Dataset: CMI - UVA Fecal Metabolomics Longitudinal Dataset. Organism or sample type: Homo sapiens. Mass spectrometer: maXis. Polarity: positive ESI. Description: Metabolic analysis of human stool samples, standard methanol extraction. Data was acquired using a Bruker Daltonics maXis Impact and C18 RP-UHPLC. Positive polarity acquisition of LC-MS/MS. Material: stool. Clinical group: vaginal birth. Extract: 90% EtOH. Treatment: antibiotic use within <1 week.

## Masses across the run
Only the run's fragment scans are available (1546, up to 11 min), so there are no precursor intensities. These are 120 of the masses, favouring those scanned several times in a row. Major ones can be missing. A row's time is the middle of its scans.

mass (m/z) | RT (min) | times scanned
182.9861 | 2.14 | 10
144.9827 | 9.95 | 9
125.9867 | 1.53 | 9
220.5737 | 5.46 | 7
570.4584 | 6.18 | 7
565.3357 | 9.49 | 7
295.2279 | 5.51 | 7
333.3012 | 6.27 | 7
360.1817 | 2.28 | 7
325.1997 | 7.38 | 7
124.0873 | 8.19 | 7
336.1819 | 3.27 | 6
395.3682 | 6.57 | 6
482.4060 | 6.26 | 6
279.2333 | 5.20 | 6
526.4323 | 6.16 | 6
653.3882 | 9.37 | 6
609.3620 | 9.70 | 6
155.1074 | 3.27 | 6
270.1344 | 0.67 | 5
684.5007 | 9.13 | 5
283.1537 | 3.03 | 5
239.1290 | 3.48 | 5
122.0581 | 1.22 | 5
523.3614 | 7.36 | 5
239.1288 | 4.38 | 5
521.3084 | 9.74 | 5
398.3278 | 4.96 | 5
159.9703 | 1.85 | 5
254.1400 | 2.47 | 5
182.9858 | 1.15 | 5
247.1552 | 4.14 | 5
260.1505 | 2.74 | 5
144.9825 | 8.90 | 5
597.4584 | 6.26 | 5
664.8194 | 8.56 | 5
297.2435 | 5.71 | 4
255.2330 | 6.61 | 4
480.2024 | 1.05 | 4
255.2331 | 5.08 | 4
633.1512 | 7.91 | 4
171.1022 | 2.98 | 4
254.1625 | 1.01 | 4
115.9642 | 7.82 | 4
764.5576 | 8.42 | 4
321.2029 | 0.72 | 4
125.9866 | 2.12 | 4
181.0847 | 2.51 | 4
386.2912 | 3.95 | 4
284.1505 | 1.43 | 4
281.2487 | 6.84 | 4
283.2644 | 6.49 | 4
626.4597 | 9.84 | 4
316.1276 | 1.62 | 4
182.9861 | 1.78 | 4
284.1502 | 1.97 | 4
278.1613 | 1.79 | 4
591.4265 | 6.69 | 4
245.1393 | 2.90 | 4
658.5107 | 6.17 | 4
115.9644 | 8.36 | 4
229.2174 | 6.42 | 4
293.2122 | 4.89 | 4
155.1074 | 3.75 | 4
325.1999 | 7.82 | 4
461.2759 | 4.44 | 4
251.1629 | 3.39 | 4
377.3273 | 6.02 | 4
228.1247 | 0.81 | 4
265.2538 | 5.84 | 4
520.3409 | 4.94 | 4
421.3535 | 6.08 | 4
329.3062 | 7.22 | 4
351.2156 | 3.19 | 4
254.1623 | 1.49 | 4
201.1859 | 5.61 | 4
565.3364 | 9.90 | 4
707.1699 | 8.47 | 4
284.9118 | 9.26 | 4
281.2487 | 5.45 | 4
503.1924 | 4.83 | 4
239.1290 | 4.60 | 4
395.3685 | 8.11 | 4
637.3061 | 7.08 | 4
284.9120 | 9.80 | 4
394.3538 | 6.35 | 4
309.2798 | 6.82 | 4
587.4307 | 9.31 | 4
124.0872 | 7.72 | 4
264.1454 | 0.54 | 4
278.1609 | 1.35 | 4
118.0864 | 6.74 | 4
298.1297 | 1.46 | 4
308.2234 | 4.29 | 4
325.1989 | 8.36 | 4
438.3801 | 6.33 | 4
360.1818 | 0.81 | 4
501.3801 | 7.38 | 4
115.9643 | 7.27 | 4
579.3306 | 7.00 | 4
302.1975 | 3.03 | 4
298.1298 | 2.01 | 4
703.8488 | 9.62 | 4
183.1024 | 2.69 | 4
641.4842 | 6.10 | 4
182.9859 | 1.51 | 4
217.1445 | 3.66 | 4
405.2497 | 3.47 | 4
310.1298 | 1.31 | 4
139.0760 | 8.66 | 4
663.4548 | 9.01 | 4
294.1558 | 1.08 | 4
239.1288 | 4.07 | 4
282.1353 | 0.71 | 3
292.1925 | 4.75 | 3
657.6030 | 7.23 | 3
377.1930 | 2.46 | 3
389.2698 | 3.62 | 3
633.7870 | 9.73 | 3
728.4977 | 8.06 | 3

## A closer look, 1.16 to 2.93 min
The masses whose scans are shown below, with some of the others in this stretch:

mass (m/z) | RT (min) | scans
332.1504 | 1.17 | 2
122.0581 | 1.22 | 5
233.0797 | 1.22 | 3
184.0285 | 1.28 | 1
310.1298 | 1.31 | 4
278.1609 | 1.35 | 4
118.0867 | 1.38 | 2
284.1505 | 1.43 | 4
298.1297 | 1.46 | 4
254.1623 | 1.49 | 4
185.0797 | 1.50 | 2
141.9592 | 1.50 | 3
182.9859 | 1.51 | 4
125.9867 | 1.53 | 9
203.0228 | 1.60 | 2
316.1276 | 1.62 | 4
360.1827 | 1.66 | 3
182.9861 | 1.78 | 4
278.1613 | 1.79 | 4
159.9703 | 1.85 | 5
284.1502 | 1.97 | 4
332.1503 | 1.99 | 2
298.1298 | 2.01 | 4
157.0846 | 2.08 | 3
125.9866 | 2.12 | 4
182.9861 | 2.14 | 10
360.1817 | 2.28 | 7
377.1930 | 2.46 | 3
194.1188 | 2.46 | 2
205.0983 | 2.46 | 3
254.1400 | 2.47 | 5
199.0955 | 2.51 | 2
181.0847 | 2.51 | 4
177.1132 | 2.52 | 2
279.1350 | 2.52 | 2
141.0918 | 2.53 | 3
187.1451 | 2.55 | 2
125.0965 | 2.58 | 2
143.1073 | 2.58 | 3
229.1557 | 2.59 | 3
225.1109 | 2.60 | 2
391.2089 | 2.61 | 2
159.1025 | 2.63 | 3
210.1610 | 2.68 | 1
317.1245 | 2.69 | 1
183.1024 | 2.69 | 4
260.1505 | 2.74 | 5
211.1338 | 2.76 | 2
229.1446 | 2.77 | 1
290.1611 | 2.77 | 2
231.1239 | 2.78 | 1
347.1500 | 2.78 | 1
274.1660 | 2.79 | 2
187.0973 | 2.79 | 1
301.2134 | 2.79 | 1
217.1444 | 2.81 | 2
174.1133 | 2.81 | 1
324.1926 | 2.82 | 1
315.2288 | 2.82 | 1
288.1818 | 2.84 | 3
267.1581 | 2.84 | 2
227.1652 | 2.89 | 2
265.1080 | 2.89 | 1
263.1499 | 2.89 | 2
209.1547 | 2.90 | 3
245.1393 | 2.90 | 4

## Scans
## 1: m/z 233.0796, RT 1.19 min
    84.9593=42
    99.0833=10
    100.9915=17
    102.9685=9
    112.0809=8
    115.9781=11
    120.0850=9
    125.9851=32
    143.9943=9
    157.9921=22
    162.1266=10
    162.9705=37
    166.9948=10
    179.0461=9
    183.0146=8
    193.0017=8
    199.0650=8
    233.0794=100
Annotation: Best ion formula, uncertain: C11H14NaO4+. This ion alone may not settle the call. Much of the strong signal is not assigned to this ion.

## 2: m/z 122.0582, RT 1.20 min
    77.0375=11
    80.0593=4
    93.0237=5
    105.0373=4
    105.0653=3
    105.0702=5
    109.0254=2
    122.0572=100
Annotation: Neutral losses: CH3NO to 77.0375.

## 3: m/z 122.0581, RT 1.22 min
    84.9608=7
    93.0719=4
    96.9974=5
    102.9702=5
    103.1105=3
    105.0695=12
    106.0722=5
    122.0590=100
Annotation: Best ion formula, uncertain: C5H9NNaO+. This ion alone may not settle the call.

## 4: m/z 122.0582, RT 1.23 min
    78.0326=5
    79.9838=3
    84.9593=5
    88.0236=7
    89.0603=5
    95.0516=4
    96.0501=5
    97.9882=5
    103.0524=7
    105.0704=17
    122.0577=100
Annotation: Best ion formula, uncertain: C5H9NNaO+. This ion alone may not settle the call.

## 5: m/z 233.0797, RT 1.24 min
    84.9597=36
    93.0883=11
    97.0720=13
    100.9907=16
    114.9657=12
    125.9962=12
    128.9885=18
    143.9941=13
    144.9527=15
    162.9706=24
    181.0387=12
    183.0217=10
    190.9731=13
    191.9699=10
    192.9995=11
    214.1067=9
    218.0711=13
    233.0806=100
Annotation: Composition C11H14NaO4+; not identified further. This ion alone may not settle the call. Much of the strong signal is not assigned to this ion.

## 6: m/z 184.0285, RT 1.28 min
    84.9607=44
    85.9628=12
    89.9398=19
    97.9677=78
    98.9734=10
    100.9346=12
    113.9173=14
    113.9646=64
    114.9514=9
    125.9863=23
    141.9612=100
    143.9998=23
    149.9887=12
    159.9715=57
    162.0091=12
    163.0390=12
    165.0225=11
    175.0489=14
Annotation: Likely inorganic or metal-containing ion. Estimated probability 0.65.

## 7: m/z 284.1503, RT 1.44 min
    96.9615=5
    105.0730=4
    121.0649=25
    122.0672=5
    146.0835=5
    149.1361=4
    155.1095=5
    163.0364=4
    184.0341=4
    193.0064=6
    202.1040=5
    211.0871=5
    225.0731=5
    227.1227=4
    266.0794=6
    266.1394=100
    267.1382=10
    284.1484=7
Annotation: Composition C14H22NO5+; not identified further. Estimated probability 0.90.
Peak assignments:
- m/z 121.0649 C8H9O+
- m/z 266.1394 C14H20NO4+
- m/z 284.1484 precursor

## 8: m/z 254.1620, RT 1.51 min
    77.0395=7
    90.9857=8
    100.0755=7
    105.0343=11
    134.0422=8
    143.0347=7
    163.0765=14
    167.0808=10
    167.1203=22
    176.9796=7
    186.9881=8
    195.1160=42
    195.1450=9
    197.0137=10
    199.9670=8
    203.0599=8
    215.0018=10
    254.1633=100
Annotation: Fragments with one fitting formula: 77.0395 C6H5+.

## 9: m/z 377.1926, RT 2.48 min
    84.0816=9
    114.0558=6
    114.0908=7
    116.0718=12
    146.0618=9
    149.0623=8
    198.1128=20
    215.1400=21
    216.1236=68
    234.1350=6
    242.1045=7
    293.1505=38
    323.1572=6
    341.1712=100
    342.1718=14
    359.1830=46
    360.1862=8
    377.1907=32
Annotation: C16H29N2O8+; most likely C16H28N2O8 as [M+H]+. No structure assigned. Estimated probability 0.95. Likely class: Carboxylic acids and derivatives.
Peak assignments:
- m/z 84.0816 C5H10N+
- m/z 114.0558 C5H8NO2+
- m/z 114.0908 C6H12NO+
- m/z 116.0718 C5H10NO2+
- m/z 198.1128 C10H16NO3+
- m/z 215.1400 C10H19N2O3+
- m/z 216.1236 C10H18NO4+
- m/z 234.1350 C10H20NO5+
- m/z 293.1505 C15H21N2O4+
- m/z 341.1712 C16H25N2O6+
- m/z 359.1830 C16H27N2O7+
- m/z 377.1907 precursor
Candidates for C16H28N2O8 [M+H]+, with the chance of each:
- CC(C)C(NCC(=O)C(O)C(O)C(O)CO)C(=O)N1CCCC1C(=O)O (in silico), p=0.14
- none of these, p=0.86

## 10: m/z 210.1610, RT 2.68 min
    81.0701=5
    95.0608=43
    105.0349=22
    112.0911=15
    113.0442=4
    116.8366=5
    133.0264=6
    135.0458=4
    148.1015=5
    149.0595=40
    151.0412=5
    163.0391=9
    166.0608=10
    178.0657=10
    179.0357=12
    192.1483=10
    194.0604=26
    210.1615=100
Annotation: Fragments with one fitting formula: 95.0608 C5H7N2+, 81.0701 C6H9+.

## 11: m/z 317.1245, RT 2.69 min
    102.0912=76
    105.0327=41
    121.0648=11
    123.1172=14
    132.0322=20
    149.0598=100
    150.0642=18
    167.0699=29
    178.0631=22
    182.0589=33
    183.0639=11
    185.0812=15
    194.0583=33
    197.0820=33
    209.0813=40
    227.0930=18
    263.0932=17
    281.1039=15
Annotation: C14H21O8+; most likely C14H20O8 as [M+H]+. No structure assigned. Estimated probability 0.91.
Peak assignments:
- m/z 121.0648 C8H9O+
- m/z 123.1172 C9H15+
- m/z 149.0598 C9H9O2+
- m/z 167.0699 C9H11O3+
- m/z 178.0631 C10H10O3+•
- m/z 185.0812 C9H13O4+
- m/z 194.0583 C10H10O4+•
- m/z 197.0820 C10H13O4+
- m/z 209.0813 C11H13O4+
- m/z 227.0930 C11H15O5+
- m/z 263.0932 C14H15O5+
- m/z 281.1039 C14H17O6+

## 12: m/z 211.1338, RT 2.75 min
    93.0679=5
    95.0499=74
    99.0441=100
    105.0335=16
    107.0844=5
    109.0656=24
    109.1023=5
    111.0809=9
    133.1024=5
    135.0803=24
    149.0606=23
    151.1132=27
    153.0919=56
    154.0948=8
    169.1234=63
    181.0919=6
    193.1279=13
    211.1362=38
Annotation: Composition C12H19O3+; not identified further. Estimated probability 1.00.
Peak assignments:
- m/z 95.0499 C6H7O+
- m/z 99.0441 C5H7O2+
- m/z 105.0335 C7H5O+
- m/z 109.0656 C7H9O+
- m/z 109.1023 C8H13+
- m/z 111.0809 C7H11O+
- m/z 133.1024 C10H13+
- m/z 135.0803 C9H11O+
- m/z 149.0606 C9H9O2+
- m/z 153.0919 C9H13O2+
- m/z 169.1234 C10H17O2+

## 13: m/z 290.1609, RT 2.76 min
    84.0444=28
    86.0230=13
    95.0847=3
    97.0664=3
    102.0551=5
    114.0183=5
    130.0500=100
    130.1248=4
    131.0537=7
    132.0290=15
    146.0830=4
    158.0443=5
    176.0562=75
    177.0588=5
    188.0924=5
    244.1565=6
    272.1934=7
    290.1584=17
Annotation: C13H24NO6+; most likely C13H23NO6 as [M+H]+. No structure assigned. Estimated probability 0.83. Likely class: Carboxylic acids and derivatives.
Peak assignments:
- m/z 84.0444 C4H6NO+
- m/z 86.0230 C3H4NO2+
- m/z 102.0551 C4H8NO2+
- m/z 114.0183 C4H4NO3+
- m/z 130.0500 C5H8NO3+
- m/z 132.0290 C4H6NO4+
- m/z 158.0443 C6H8NO4+
- m/z 176.0562 C6H10NO5+
- m/z 188.0924 C8H14NO4+
- m/z 290.1584 precursor

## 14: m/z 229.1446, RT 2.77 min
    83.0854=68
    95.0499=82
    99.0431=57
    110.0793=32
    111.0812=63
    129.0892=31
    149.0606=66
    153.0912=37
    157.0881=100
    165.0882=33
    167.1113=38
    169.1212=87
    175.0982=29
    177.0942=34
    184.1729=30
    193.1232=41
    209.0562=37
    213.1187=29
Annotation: Best ion formula, uncertain: C12H21O4+. Much of the strong signal is not assigned to this ion.

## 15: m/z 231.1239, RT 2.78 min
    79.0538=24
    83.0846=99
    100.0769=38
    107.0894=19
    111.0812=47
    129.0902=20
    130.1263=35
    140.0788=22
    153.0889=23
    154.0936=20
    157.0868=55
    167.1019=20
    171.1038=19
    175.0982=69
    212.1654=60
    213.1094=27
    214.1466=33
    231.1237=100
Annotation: Fragments with one fitting formula: 157.0868 C8H13O3+, 111.0812 C7H11O+, 79.0538 C6H7+.

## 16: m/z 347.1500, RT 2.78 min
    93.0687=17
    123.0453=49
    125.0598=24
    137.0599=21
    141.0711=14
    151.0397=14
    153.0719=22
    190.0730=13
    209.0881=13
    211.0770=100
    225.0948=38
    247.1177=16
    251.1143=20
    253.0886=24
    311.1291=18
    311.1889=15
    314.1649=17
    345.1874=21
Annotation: Neutral losses: 2 H2O to 311.1291.

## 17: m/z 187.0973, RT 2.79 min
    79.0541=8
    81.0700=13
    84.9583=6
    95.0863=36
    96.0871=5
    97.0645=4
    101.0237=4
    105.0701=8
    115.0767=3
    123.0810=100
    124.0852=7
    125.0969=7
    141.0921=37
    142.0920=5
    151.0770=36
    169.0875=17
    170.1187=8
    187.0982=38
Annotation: C9H15O4+; most likely C9H14O4 as [M+H]+. No structure assigned. Estimated probability 0.95.
Peak assignments:
- m/z 79.0541 C6H7+
- m/z 81.0700 C6H9+
- m/z 95.0863 C7H11+
- m/z 97.0645 C6H9O+
- m/z 105.0701 C8H9+
- m/z 123.0810 C8H11O+
- m/z 125.0969 C8H13O+
- m/z 141.0921 C8H13O2+
- m/z 187.0982 precursor
Candidates for C9H14O4 [M+H]+, with the chance of each:
- 3-(7-oxooxepan-2-yl)propanoic acid, O=C(O)CCC1CCCCC(=O)O1, p=0.06
- none of these, p=0.94

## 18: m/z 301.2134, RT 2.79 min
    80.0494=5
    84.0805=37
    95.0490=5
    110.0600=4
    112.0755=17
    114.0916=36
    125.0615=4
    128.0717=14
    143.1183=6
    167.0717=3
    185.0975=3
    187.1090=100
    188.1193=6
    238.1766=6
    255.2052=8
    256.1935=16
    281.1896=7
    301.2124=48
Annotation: Composition C15H29N2O4+; not identified further. Estimated probability 0.98. Likely class: Carboxylic acids and derivatives.
Peak assignments:
- m/z 80.0494 C5H6N+
- m/z 84.0805 C5H10N+
- m/z 95.0490 C6H7O+
- m/z 110.0600 C6H8NO+
- m/z 112.0755 C6H10NO+
- m/z 114.0916 C6H12NO+
- m/z 128.0717 C6H10NO2+
- m/z 143.1183 C7H15N2O+
- m/z 187.1090 C8H15N2O3+
- m/z 301.2124 precursor

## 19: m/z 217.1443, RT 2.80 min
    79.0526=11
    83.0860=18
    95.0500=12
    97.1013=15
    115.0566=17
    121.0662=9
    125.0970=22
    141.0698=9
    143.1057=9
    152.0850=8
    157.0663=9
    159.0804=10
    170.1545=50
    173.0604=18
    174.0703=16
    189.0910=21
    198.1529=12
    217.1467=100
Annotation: Fragments with one fitting formula: 125.0970 C8H13O+, 97.1013 C7H13+, 83.0860 C6H11+.

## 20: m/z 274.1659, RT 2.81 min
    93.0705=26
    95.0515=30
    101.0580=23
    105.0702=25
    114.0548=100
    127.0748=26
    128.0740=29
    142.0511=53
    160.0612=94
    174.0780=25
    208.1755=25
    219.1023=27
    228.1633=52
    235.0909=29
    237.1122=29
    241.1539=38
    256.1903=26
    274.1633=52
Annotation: Fragments with one fitting formula: 174.0780 C8H8N5+, 160.0612 C6H10NO4+, 114.0548 C5H8NO2+, 93.0705 C7H9+.

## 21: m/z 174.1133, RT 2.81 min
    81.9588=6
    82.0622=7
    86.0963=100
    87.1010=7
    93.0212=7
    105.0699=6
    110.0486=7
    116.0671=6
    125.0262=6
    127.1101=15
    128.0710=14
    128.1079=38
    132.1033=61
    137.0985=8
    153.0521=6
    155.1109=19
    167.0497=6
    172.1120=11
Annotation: C8H16NO3+; most likely C8H15NO3 as [M+H]+. No structure assigned. Estimated probability 0.91. Likely class: Carboxylic acids and derivatives.
Peak assignments:
- m/z 86.0963 C5H12N+
- m/z 128.0710 C6H10NO2+
- m/z 128.1079 C7H14NO+
Candidates for C8H15NO3 [M+H]+, with the chance of each:
- N-acetyl-l-leucine, CC(=O)NC(CC(C)C)C(=O)O, p=0.26
- N-Acetyl-allo-isoleucine, CCC(C)C(NC(C)=O)C(=O)O, p=0.15
- N-acetyl-d-norleucine, CCCCC(NC(C)=O)C(=O)O, p=0.06
- none of these, p=0.53

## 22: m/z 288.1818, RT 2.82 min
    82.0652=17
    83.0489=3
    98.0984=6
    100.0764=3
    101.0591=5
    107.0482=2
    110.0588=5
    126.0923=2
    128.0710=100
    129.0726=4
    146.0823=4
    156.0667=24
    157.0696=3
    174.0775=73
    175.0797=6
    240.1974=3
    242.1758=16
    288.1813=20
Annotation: C14H26NO5+; most likely C14H25NO5 as [M+H]+. No structure assigned. Estimated probability 0.95. Likely class: Carboxylic acids and derivatives.
Peak assignments:
- m/z 82.0652 C5H8N+
- m/z 101.0591 C5H9O2+
- m/z 128.0710 C6H10NO2+
- m/z 156.0667 C7H10NO3+
- m/z 174.0775 C7H12NO4+
- m/z 242.1758 C13H24NO3+
- m/z 288.1813 precursor

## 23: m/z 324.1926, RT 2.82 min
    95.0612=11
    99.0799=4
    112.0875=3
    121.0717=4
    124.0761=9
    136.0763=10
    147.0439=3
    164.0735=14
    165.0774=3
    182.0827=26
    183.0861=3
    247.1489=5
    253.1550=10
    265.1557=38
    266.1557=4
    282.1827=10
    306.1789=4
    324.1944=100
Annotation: Best ion formula, uncertain: C16H26N3O4+. Estimated probability 0.82.
Peak assignments:
- m/z 95.0612 C5H7N2+
- m/z 99.0799 C6H11O+
- m/z 112.0875 C5H10N3+
- m/z 124.0761 C7H10NO+
- m/z 136.0763 C8H10NO+
- m/z 147.0439 C9H7O2+
- m/z 182.0827 C9H12NO3+
- m/z 253.1550 C13H21N2O3+
- m/z 265.1557 C14H21N2O3+
- m/z 282.1827 C14H24N3O3+
- m/z 324.1944 precursor

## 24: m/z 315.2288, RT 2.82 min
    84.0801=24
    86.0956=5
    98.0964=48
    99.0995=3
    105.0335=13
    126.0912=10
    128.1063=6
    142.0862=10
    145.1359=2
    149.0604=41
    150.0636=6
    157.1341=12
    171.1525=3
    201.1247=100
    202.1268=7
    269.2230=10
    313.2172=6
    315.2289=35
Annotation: Best ion formula, uncertain: C16H31N2O4+. Estimated probability 0.77.
Peak assignments:
- m/z 84.0801 C5H10N+
- m/z 98.0964 C6H12N+
- m/z 105.0335 C7H5O+
- m/z 126.0912 C7H12NO+
- m/z 142.0862 C7H12NO2+
- m/z 149.0604 C9H9O2+
- m/z 157.1341 C8H17N2O+
- m/z 201.1247 C9H17N2O3+
- m/z 269.2230 C15H29N2O2+
- m/z 315.2289 precursor

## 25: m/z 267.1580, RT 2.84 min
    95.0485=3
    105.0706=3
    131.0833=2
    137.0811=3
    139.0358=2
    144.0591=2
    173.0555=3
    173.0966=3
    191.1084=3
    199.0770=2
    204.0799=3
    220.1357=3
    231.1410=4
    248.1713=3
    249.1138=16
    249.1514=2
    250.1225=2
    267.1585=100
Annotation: Fragments with one fitting formula: 105.0706 C8H9+.

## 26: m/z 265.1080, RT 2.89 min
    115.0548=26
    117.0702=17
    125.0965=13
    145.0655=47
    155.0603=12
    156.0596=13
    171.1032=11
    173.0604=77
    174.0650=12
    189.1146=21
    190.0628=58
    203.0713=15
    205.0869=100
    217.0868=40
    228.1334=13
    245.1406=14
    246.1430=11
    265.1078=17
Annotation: Composition C14H17O5+; not identified further. Estimated probability 0.99.
Peak assignments:
- m/z 115.0548 C9H7+
- m/z 117.0702 C9H9+
- m/z 125.0965 C8H13O+
- m/z 145.0655 C10H9O+
- m/z 173.0604 C11H9O2+
- m/z 190.0628 C11H10O3+•
- m/z 203.0713 C12H11O3+
- m/z 205.0869 C12H13O3+
- m/z 217.0868 C13H13O3+
- m/z 265.1078 precursor

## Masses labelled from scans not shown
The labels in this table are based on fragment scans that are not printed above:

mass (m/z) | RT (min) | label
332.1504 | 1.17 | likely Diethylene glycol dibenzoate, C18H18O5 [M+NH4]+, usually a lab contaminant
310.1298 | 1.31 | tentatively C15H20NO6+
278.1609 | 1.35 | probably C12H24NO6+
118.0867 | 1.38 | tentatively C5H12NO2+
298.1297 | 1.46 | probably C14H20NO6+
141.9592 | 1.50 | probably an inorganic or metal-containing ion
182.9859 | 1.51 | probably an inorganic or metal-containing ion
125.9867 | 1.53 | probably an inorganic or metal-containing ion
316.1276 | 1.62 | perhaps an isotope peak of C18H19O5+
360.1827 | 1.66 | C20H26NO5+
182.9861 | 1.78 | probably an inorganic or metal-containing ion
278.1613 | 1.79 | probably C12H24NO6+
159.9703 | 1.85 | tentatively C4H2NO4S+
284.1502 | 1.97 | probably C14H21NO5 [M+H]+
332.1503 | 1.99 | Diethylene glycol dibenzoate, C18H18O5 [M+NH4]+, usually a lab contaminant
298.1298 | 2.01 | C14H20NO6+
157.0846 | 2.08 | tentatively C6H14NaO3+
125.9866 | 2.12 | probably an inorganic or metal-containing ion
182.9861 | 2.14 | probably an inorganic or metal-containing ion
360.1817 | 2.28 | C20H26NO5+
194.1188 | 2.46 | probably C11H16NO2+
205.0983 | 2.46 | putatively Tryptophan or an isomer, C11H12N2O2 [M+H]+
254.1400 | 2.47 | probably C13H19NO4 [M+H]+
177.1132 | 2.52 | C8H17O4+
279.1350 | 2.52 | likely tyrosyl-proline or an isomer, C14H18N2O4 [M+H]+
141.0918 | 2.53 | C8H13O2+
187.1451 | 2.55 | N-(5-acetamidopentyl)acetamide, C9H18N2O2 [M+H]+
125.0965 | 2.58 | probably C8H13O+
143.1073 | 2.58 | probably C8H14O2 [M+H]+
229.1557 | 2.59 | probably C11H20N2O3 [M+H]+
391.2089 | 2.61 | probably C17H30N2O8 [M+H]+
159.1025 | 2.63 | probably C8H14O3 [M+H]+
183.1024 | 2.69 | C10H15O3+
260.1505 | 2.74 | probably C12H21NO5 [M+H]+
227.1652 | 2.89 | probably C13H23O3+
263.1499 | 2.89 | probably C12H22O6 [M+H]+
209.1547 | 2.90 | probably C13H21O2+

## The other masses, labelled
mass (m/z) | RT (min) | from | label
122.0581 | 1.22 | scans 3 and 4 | tentatively C5H9NNaO+
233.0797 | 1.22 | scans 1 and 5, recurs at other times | tentatively C11H14NaO4+ (the spectrum may be mixed) (perhaps background, or a peak's tail)
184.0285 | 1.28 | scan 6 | probably an inorganic or metal-containing ion
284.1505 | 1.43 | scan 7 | C14H22NO5+
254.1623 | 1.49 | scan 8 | unknown
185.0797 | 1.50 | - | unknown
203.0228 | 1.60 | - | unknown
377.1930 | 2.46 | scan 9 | probably C16H28N2O8 [M+H]+
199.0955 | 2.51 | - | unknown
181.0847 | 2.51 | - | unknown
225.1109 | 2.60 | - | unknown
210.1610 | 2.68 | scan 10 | unknown
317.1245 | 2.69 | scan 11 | probably C14H20O8 [M+H]+
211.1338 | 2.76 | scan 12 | C12H19O3+
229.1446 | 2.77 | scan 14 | tentatively C12H21O4+ (the spectrum may be mixed)
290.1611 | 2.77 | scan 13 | probably C13H23NO6 [M+H]+
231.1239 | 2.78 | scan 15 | unknown
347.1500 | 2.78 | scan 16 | unknown
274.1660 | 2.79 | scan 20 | unknown
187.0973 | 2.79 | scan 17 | probably C9H14O4 [M+H]+
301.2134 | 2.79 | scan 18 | C15H29N2O4+
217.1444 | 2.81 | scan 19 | unknown
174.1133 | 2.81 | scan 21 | probably C8H15NO3 [M+H]+
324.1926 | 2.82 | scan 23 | tentatively C16H26N3O4+
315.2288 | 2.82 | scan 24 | tentatively C16H31N2O4+
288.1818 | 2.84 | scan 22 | probably C14H25NO5 [M+H]+
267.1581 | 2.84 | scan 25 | unknown
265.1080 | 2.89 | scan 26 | C14H17O5+
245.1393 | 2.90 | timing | probably [M+H-H2O]+ of the molecule that gives 263.1499 (C12H22O6)

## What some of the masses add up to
- At 2.89 min, 2 masses probably come from one molecule, C12H22O6: 263.1499 [M+H]+ and 245.1393 [M+H-H2O]+.